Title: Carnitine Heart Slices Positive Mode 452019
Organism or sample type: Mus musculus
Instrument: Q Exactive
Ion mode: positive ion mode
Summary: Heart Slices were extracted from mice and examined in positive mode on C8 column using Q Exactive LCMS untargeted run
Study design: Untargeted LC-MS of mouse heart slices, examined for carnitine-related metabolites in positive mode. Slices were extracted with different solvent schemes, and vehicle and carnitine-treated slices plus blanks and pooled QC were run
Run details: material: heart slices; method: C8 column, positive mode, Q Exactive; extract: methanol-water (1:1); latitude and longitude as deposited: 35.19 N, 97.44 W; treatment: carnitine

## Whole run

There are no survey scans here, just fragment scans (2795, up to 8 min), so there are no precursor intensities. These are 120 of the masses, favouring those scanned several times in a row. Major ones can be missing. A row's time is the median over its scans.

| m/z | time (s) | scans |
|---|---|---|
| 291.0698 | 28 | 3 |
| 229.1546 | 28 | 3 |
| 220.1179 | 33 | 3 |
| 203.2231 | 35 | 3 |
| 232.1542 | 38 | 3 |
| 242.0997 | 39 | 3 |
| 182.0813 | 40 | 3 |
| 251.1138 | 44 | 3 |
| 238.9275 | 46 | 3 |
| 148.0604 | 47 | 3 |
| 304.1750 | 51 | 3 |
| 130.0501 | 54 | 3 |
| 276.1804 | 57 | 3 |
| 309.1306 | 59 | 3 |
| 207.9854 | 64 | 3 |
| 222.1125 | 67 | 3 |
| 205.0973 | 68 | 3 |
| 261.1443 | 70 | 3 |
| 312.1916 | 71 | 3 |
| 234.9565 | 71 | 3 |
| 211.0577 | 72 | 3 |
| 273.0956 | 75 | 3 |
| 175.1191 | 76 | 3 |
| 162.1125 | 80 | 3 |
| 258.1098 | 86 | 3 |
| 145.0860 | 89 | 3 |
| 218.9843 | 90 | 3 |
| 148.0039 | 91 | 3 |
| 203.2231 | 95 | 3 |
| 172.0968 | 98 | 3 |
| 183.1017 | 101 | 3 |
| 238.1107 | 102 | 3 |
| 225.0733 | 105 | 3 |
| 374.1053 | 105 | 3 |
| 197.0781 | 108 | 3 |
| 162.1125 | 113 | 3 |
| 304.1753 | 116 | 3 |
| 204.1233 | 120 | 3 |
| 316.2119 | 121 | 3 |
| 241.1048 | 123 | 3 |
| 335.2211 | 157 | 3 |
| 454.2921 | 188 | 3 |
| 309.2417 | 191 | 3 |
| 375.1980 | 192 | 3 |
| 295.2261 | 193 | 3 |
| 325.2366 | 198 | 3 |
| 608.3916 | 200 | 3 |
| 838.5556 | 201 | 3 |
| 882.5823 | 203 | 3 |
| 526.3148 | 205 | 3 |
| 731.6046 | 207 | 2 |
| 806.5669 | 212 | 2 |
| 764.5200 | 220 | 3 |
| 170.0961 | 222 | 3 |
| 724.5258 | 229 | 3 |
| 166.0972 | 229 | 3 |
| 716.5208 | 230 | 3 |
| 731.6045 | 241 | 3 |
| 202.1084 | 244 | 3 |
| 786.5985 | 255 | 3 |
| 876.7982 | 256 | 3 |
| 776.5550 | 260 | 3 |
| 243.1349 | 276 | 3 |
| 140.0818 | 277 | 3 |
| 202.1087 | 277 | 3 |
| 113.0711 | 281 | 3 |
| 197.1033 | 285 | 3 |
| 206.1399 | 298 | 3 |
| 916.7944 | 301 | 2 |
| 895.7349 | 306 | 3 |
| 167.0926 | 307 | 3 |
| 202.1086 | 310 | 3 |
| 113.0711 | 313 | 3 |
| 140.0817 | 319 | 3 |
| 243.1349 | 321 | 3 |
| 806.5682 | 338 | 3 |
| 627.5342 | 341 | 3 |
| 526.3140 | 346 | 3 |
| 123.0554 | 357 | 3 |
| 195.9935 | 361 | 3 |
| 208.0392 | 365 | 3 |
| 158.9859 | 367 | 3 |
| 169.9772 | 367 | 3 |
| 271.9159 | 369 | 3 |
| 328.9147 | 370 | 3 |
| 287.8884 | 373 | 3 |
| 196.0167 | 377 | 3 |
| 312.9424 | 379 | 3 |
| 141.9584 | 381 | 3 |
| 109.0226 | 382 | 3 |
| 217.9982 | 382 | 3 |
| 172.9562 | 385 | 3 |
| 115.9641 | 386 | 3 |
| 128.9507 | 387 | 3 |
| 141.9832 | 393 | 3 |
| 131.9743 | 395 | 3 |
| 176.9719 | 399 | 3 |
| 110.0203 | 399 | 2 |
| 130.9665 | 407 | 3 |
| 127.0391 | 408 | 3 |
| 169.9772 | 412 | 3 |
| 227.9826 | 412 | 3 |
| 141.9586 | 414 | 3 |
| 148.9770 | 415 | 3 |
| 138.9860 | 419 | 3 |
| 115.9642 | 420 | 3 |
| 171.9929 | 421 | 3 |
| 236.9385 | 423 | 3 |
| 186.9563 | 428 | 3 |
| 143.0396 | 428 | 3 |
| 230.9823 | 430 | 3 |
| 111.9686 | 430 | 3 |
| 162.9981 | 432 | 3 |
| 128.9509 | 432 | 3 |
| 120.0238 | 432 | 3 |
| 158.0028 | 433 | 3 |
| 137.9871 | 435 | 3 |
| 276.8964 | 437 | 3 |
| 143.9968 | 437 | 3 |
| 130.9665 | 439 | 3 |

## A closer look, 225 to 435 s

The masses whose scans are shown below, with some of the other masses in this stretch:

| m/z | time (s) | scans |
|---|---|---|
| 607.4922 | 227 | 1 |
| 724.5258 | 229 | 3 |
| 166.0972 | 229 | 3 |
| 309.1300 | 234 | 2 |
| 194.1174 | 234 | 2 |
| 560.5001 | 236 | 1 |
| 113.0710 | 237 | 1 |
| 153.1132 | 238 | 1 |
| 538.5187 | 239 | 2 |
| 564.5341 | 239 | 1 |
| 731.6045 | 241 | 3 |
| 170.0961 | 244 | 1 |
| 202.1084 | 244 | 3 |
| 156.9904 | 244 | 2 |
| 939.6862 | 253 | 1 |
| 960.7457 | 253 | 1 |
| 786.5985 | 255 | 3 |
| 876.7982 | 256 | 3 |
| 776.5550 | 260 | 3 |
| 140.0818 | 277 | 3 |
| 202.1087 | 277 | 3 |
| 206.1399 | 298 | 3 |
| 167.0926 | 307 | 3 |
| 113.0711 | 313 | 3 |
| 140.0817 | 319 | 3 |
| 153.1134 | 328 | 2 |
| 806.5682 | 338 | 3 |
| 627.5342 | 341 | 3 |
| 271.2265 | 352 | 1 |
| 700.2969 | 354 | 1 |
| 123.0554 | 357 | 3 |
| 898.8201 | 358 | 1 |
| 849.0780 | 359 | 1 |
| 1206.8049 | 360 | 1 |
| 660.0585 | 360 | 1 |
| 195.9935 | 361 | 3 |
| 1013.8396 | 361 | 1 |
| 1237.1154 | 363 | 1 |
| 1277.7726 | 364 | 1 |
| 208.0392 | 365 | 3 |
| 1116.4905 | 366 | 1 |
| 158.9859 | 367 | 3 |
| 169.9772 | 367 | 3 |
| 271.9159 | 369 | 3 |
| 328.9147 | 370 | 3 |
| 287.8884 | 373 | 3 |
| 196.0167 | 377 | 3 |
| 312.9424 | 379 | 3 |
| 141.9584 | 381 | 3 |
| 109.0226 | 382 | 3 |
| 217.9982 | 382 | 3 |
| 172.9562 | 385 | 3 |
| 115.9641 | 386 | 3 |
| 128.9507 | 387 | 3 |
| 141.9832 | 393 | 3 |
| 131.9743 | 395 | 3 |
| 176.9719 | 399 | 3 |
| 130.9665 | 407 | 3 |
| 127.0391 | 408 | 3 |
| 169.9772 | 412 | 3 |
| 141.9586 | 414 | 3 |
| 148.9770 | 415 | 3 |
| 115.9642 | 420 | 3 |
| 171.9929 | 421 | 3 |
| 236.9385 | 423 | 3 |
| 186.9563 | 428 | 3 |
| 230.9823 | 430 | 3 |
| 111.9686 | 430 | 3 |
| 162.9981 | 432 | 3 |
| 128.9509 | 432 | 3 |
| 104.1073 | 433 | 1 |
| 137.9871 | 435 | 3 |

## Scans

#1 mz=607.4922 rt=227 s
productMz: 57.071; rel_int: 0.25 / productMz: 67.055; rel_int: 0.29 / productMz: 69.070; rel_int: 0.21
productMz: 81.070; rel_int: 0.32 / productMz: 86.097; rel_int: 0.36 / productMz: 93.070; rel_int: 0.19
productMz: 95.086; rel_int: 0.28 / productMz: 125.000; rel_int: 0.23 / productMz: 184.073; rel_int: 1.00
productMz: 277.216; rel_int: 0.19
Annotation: By mass alone: 95.086 C7H11+, 93.070 C7H9+, 86.097 C5H12N+, 81.070 C6H9+, 69.070 C5H9+, 67.055 C5H7+, 57.071 C4H9+. No formula scored well. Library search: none.

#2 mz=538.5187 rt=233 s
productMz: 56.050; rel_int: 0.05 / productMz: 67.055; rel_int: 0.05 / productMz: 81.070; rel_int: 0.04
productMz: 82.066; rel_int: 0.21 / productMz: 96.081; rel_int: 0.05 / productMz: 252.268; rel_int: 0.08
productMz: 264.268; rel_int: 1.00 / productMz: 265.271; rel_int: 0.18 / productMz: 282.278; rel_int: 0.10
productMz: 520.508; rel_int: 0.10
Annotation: Fragments are those of a ceramide. Mass fits Cer 18:1;O2/16:0, C34H67NO3, as [M+H]+. Double-bond positions are not determined.
Peak assignments: 56.050 C3H6N+ | 67.055 C5H7+ | 81.070 C6H9+ | 82.066 C5H8N+ | 96.081 C6H10N+ | 252.268 C17H34N+ | 264.268 C18H34N+ | 282.278 C18H36NO+ | 520.508 C34H66NO2+ loss of H2O

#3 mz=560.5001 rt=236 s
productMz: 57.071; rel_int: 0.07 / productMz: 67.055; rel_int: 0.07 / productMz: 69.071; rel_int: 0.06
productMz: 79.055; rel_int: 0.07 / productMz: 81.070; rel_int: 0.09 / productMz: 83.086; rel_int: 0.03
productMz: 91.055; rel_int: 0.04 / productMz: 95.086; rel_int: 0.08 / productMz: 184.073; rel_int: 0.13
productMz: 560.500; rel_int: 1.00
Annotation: Elutes with scan 2, and the two masses fit one molecule, C34H67NO3, as [M+H]+ there and [M+Na]+ here. Going by this scan only: By mass alone: 95.086 C7H11+, 91.055 C7H7+, 83.086 C6H11+, 81.070 C6H9+, 79.055 C6H7+, 69.071 C5H9+, 67.055 C5H7+, 57.071 C4H9+. Commonly read as 91.055 (benzyl or tropylium), though other structures fit. No formula scored well. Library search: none.

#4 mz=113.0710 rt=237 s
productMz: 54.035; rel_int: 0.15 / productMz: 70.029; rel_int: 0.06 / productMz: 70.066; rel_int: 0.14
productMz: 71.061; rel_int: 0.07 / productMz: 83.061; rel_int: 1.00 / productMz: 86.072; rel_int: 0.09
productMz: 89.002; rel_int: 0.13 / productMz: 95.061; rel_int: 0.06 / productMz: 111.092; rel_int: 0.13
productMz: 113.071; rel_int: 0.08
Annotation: Ion C5H9N2O+, likely [M+H]+ of C5H8N2O; structure open. (p = 0.74).
Structure candidates for C5H8N2O [M+H]+, most likely first: 2H-pyrimidin-1-ylmethanol, OCN1C=CC=NC1: 0.05 | 3-(2-oxoethylamino)propanenitrile, N#CCCNCC=O: 0.05 | not listed: 0.90
Peak assignments: 54.035 C3H4N+ loss of C2H5NO | 70.029 C3H4NO+ loss of C2H5N | 70.066 C4H8N+ loss of HNCO | 71.061 C3H7N2+ loss of C2H2O | 83.061 C4H7N2+ loss of CH2O | 95.061 C5H7N2+ loss of H2O | 113.071 precursor

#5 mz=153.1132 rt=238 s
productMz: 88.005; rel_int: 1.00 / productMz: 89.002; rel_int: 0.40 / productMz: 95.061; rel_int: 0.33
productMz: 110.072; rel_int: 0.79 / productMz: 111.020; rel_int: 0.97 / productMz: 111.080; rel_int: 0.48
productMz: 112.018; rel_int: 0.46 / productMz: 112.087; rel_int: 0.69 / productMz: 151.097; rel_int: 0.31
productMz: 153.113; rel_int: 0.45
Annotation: Ion formula probably C7H13N4+. (p = 0.83).
Peak assignments: 95.061 C5H7N2+ loss of C2H6N2 | 110.072 C5H8N3+ loss of C2H5N | 112.087 C5H10N3+ loss of C2H3N | 153.113 precursor

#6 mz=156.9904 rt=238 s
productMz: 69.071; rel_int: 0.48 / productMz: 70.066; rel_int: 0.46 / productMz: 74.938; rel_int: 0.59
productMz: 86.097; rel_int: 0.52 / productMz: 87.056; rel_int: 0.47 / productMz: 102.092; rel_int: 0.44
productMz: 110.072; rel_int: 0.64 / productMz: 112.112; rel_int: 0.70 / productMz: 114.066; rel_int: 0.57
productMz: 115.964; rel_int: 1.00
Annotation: No formula scored well. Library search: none.

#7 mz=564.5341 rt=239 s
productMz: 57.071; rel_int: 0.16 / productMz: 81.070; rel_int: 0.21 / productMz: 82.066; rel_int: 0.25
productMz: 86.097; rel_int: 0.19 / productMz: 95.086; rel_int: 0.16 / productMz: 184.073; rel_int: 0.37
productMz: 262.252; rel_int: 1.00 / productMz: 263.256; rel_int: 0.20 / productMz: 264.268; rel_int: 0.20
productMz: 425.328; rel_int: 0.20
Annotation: By mass alone: 95.086 C7H11+, 86.097 C5H12N+, 82.066 C5H8N+, 81.070 C6H9+, 57.071 C4H9+. No formula scored well. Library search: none.

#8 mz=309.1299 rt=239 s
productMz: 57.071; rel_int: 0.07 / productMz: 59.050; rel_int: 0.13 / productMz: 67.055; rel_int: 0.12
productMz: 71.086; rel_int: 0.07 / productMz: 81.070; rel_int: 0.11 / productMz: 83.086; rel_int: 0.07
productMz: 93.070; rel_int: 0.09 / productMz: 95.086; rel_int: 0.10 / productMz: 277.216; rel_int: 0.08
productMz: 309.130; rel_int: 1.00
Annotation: Ion formula probably C14H22NaO6+. This scan alone may not settle the call. (p = 0.73).
Peak assignments: 57.071 C4H9+ | 59.050 C3H7O+ | 67.055 C5H7+ | 71.086 C5H11+ | 81.070 C6H9+ | 83.086 C6H11+ | 93.070 C7H9+ | 95.086 C7H11+ | 309.130 precursor

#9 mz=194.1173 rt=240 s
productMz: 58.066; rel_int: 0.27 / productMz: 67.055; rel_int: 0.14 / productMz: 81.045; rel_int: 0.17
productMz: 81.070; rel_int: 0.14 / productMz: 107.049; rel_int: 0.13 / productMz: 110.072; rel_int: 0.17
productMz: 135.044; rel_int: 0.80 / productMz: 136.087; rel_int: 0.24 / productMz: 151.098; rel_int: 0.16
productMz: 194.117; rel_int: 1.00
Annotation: Ion C11H16NO2+, likely [M+H]+ of C11H15NO2; structure open. (p = 0.84).
Peak assignments: 58.066 C3H8N+ | 67.055 C5H7+ | 81.070 C6H9+ | 107.049 C7H7O+ loss of C4H9NO | 135.044 C8H7O2+ loss of C3H9N | 194.117 precursor

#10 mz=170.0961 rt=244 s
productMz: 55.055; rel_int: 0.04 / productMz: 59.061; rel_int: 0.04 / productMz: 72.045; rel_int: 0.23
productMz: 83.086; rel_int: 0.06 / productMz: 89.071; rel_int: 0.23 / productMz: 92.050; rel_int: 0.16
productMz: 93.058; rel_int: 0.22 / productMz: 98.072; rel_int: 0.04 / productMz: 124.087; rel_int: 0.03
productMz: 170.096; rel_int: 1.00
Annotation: Ion formula C12H12N+; adduct and structure open.

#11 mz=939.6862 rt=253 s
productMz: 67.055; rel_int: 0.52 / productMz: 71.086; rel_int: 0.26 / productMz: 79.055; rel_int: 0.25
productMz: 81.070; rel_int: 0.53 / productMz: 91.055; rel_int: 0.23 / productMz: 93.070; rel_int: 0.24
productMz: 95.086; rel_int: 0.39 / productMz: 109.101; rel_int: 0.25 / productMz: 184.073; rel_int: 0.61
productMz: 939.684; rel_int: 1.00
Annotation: By mass alone: 109.101 C8H13+, 95.086 C7H11+, 93.070 C7H9+, 91.055 C7H7+, 81.070 C6H9+, 79.055 C6H7+, 71.086 C5H11+, 67.055 C5H7+. Commonly read as 91.055 (benzyl or tropylium), though other structures fit. No formula scored well. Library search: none.

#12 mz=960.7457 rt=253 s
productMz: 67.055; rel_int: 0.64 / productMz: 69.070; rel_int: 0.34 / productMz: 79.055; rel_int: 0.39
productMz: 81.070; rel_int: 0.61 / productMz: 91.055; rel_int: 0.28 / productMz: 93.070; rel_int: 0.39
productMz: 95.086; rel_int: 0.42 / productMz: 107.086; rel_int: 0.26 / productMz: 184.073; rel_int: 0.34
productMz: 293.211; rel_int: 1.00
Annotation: By mass alone: 107.086 C8H11+, 95.086 C7H11+, 93.070 C7H9+, 91.055 C7H7+, 81.070 C6H9+, 79.055 C6H7+, 69.070 C5H9+, 67.055 C5H7+. Commonly read as 91.055 (benzyl or tropylium), though other structures fit. No formula scored well. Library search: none.

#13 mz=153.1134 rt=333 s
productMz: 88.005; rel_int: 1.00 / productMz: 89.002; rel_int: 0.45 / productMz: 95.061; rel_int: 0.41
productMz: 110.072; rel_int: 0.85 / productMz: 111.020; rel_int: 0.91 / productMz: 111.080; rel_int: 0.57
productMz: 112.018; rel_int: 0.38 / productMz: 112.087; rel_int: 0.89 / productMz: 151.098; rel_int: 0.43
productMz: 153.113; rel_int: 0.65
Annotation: Ion formula probably C7H13N4+. (p = 0.83).
Peak assignments: 95.061 C5H7N2+ loss of C2H6N2 | 110.072 C5H8N3+ loss of C2H5N | 112.087 C5H10N3+ loss of C2H3N | 153.113 precursor

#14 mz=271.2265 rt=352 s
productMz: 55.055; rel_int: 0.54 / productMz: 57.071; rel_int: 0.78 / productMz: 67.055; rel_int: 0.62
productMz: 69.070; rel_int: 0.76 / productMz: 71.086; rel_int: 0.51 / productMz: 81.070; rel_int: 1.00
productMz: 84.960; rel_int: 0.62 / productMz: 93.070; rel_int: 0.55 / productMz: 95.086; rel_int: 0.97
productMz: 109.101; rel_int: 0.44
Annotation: By mass alone: 109.101 C8H13+, 95.086 C7H11+, 81.070 C6H9+, 71.086 C5H11+, 69.070 C5H9+, 67.055 C5H7+, 57.071 C4H9+, 55.055 C4H7+. No formula scored well. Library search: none.

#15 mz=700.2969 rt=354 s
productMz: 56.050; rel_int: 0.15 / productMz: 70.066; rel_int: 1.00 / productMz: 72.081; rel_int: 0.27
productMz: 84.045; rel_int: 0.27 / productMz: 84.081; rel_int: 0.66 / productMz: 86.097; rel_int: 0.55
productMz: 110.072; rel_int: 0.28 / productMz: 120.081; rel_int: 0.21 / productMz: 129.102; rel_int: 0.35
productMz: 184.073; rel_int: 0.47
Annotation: Tentative formulas, best first: C24H50N3O20+ 0.55. Under C24H50N3O20+: fragments: 129.102 C6H13N2O+, 120.081 C8H10N+, 110.072 C5H8N3+, 86.097 C5H12N+, 84.081 C5H10N+, 84.045 C4H6NO+, 72.081 C4H10N+, 70.066 C4H8N+, 56.050 C3H6N+. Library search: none.

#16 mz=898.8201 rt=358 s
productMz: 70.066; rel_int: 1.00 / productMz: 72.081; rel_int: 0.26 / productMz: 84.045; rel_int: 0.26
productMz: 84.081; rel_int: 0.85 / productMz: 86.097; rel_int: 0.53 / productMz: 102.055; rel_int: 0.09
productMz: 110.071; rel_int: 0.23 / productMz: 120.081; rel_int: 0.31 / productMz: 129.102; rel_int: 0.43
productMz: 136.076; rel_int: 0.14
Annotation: By mass alone: 120.081 C8H10N+, 110.071 C5H8N3+, 102.055 C4H8NO2+, 86.097 C5H12N+, 84.081 C5H10N+, 84.045 C4H6NO+, 72.081 C4H10N+, 70.066 C4H8N+. Commonly read as 120.081 (phenylalanine immonium), 110.071 (histidine immonium), 84.081 (lysine or pipecolate immonium), though other structures fit. No formula scored well. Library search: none.

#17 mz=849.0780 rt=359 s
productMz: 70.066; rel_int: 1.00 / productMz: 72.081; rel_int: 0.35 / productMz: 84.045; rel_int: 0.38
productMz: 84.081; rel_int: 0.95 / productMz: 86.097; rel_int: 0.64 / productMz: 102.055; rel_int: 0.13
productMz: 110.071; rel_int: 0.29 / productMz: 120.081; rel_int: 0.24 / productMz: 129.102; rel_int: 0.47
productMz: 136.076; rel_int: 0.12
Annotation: By mass alone: 120.081 C8H10N+, 110.071 C5H8N3+, 102.055 C4H8NO2+, 86.097 C5H12N+, 84.081 C5H10N+, 84.045 C4H6NO+, 72.081 C4H10N+, 70.066 C4H8N+. Commonly read as 120.081 (phenylalanine immonium), 110.071 (histidine immonium), 84.081 (lysine or pipecolate immonium), though other structures fit. No formula scored well. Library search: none.

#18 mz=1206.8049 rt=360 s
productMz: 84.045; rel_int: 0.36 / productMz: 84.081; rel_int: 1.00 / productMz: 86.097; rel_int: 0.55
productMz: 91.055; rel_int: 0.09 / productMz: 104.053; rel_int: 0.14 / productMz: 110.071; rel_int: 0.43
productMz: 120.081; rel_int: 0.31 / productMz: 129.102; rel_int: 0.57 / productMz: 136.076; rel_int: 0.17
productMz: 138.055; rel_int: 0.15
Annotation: By mass alone: 120.081 C8H10N+, 110.071 C5H8N3+, 91.055 C7H7+, 86.097 C5H12N+, 84.081 C5H10N+, 84.045 C4H6NO+. Commonly read as 120.081 (phenylalanine immonium), 110.071 (histidine immonium), 84.081 (lysine or pipecolate immonium), though other structures fit. No formula scored well. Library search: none.

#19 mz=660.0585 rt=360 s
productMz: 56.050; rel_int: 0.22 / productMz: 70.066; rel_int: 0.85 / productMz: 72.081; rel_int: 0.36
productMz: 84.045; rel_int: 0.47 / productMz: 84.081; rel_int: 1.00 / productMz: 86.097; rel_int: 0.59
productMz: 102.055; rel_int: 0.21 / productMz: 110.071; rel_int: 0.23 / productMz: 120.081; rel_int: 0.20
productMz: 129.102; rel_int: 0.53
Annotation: By mass alone: 120.081 C8H10N+, 110.071 C5H8N3+, 102.055 C4H8NO2+, 86.097 C5H12N+, 84.081 C5H10N+, 84.045 C4H6NO+, 72.081 C4H10N+, 70.066 C4H8N+, 56.050 C3H6N+. Commonly read as 120.081 (phenylalanine immonium), 110.071 (histidine immonium), 84.081 (lysine or pipecolate immonium), though other structures fit. No formula scored well. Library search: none.

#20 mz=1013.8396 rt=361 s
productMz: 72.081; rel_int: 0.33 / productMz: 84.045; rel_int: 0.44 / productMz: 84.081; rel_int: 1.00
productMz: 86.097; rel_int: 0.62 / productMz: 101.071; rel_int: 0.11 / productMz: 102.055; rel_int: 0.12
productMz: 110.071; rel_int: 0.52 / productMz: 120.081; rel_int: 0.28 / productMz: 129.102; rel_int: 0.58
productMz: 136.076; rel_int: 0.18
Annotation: By mass alone: 120.081 C8H10N+, 110.071 C5H8N3+, 102.055 C4H8NO2+, 101.071 C4H9N2O+, 86.097 C5H12N+, 84.081 C5H10N+, 84.045 C4H6NO+, 72.081 C4H10N+. Commonly read as 120.081 (phenylalanine immonium), 110.071 (histidine immonium), 86.097 (leucine or isoleucine immonium), though other structures fit. No formula scored well. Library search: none.

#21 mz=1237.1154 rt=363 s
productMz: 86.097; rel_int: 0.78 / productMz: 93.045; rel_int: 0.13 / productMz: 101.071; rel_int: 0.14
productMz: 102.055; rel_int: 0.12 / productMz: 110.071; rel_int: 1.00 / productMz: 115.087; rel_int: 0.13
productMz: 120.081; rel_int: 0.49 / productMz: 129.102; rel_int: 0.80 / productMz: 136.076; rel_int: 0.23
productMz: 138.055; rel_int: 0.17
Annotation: By mass alone: 120.081 C8H10N+, 115.087 C5H11N2O+, 110.071 C5H8N3+, 102.055 C4H8NO2+, 101.071 C4H9N2O+, 93.045 C5H5N2+, 86.097 C5H12N+. Commonly read as 120.081 (phenylalanine immonium), 110.071 (histidine immonium), 86.097 (leucine or isoleucine immonium), though other structures fit. No formula scored well. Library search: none.

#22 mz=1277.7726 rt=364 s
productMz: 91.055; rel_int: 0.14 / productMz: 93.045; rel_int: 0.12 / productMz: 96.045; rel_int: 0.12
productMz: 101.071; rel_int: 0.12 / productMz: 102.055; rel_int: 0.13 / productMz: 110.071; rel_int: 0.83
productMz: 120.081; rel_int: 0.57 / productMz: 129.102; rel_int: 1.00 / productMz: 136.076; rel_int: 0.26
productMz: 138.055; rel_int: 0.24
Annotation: By mass alone: 136.076 C8H10NO+, 120.081 C8H10N+, 110.071 C5H8N3+, 102.055 C4H8NO2+, 101.071 C4H9N2O+, 96.045 C5H6NO+, 93.045 C5H5N2+, 91.055 C7H7+. Commonly read as 136.076 (tyrosine immonium), 120.081 (phenylalanine immonium), 110.071 (histidine immonium), though other structures fit. No formula scored well. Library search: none.

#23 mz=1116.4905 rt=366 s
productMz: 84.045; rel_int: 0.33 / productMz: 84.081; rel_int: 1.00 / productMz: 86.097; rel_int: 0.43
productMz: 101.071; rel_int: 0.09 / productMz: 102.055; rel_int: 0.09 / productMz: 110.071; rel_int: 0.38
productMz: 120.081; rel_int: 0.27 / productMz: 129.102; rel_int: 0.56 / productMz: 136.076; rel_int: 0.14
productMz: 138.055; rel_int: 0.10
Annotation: Ion formula probably C52H70N13O13S+. (p = 0.54).
Peak assignments: 84.045 C4H6NO+ | 84.081 C5H10N+ | 86.097 C5H12N+ | 101.071 C4H9N2O+ | 102.055 C4H8NO2+ | 110.071 C5H8N3+ | 120.081 C8H10N+ | 129.102 C6H13N2O+ | 136.076 C8H10NO+ | 138.055 C7H8NO2+

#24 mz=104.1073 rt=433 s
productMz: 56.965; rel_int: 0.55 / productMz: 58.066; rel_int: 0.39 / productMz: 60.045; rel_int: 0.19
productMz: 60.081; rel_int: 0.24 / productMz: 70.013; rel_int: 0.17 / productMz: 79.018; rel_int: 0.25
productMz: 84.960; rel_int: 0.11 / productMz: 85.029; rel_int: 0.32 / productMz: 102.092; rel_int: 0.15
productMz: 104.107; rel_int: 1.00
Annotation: Ion formula probably C5H14NO+.

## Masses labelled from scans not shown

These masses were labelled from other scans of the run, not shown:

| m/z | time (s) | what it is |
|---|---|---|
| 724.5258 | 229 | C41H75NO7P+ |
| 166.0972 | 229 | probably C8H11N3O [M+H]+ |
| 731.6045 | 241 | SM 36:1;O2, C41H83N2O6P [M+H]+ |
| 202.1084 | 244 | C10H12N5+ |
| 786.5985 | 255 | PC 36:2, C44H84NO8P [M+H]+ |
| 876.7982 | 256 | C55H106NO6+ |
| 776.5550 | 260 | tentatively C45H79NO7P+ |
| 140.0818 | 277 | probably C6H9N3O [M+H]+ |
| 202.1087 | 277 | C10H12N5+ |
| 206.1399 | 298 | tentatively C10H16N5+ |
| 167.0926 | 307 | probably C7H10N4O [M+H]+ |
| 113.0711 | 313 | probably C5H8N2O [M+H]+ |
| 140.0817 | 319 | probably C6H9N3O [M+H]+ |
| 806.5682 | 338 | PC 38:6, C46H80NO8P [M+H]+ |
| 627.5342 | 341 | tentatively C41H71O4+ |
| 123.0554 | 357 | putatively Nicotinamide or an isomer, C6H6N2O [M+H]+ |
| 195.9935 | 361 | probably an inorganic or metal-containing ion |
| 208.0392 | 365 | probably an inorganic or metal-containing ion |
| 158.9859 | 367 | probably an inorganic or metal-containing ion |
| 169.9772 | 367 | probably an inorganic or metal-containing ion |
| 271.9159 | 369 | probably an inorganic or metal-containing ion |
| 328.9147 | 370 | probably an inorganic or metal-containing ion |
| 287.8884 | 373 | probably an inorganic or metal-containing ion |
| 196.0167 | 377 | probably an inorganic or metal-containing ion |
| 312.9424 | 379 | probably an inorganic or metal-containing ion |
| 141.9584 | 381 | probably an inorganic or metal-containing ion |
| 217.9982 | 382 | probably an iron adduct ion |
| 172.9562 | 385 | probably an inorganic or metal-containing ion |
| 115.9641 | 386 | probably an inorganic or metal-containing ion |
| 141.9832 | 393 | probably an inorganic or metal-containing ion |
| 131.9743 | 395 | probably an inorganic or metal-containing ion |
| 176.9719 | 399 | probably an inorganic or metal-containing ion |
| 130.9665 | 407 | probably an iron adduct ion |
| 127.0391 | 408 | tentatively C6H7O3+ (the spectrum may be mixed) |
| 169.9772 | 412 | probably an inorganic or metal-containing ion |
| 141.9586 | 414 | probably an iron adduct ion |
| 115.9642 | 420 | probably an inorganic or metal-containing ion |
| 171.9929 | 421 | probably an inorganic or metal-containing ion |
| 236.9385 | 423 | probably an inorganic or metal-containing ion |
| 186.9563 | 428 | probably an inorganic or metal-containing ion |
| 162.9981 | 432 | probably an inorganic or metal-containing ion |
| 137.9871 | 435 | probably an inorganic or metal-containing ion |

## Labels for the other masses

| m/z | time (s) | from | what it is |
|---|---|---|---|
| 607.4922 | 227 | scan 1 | unknown |
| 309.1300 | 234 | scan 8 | tentatively C14H22NaO6+ |
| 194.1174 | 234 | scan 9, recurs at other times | probably C11H15NO2 [M+H]+ (perhaps background, or a peak's tail) |
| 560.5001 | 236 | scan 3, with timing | probably [M+Na]+ of the molecule that gives 538.5187 (Cer 18:1;O2/16:0) |
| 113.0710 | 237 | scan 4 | probably C5H8N2O [M+H]+ |
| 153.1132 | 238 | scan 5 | tentatively C7H13N4+ |
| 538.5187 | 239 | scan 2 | Cer 18:1;O2/16:0, C34H67NO3 [M+H]+ |
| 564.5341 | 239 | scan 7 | unknown |
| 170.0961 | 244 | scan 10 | probably C12H12N+ |
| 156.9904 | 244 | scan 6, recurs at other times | unknown (perhaps background, or a peak's tail) |
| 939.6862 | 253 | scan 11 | unknown |
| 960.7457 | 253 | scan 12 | unknown |
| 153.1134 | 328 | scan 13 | tentatively C7H13N4+ |
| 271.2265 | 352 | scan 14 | unknown |
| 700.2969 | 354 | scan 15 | unknown |
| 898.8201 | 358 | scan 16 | unknown |
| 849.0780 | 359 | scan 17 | unknown |
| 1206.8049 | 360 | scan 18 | unknown |
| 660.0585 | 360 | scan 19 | unknown |
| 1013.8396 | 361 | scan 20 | unknown |
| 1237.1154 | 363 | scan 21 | unknown |
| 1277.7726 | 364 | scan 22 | unknown |
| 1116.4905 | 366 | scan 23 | tentatively C52H70N13O13S+ |
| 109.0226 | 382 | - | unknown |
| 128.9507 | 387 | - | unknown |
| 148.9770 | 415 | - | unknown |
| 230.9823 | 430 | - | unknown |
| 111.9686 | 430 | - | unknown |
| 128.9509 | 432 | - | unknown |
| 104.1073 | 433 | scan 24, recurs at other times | tentatively C5H14NO+ (perhaps background, or a peak's tail) |

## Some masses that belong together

- At 239 s, 2 masses probably come from one molecule, Cer 18:1;O2/16:0 (C34H67NO3): 538.5187 [M+H]+ and 560.5001 [M+Na]+.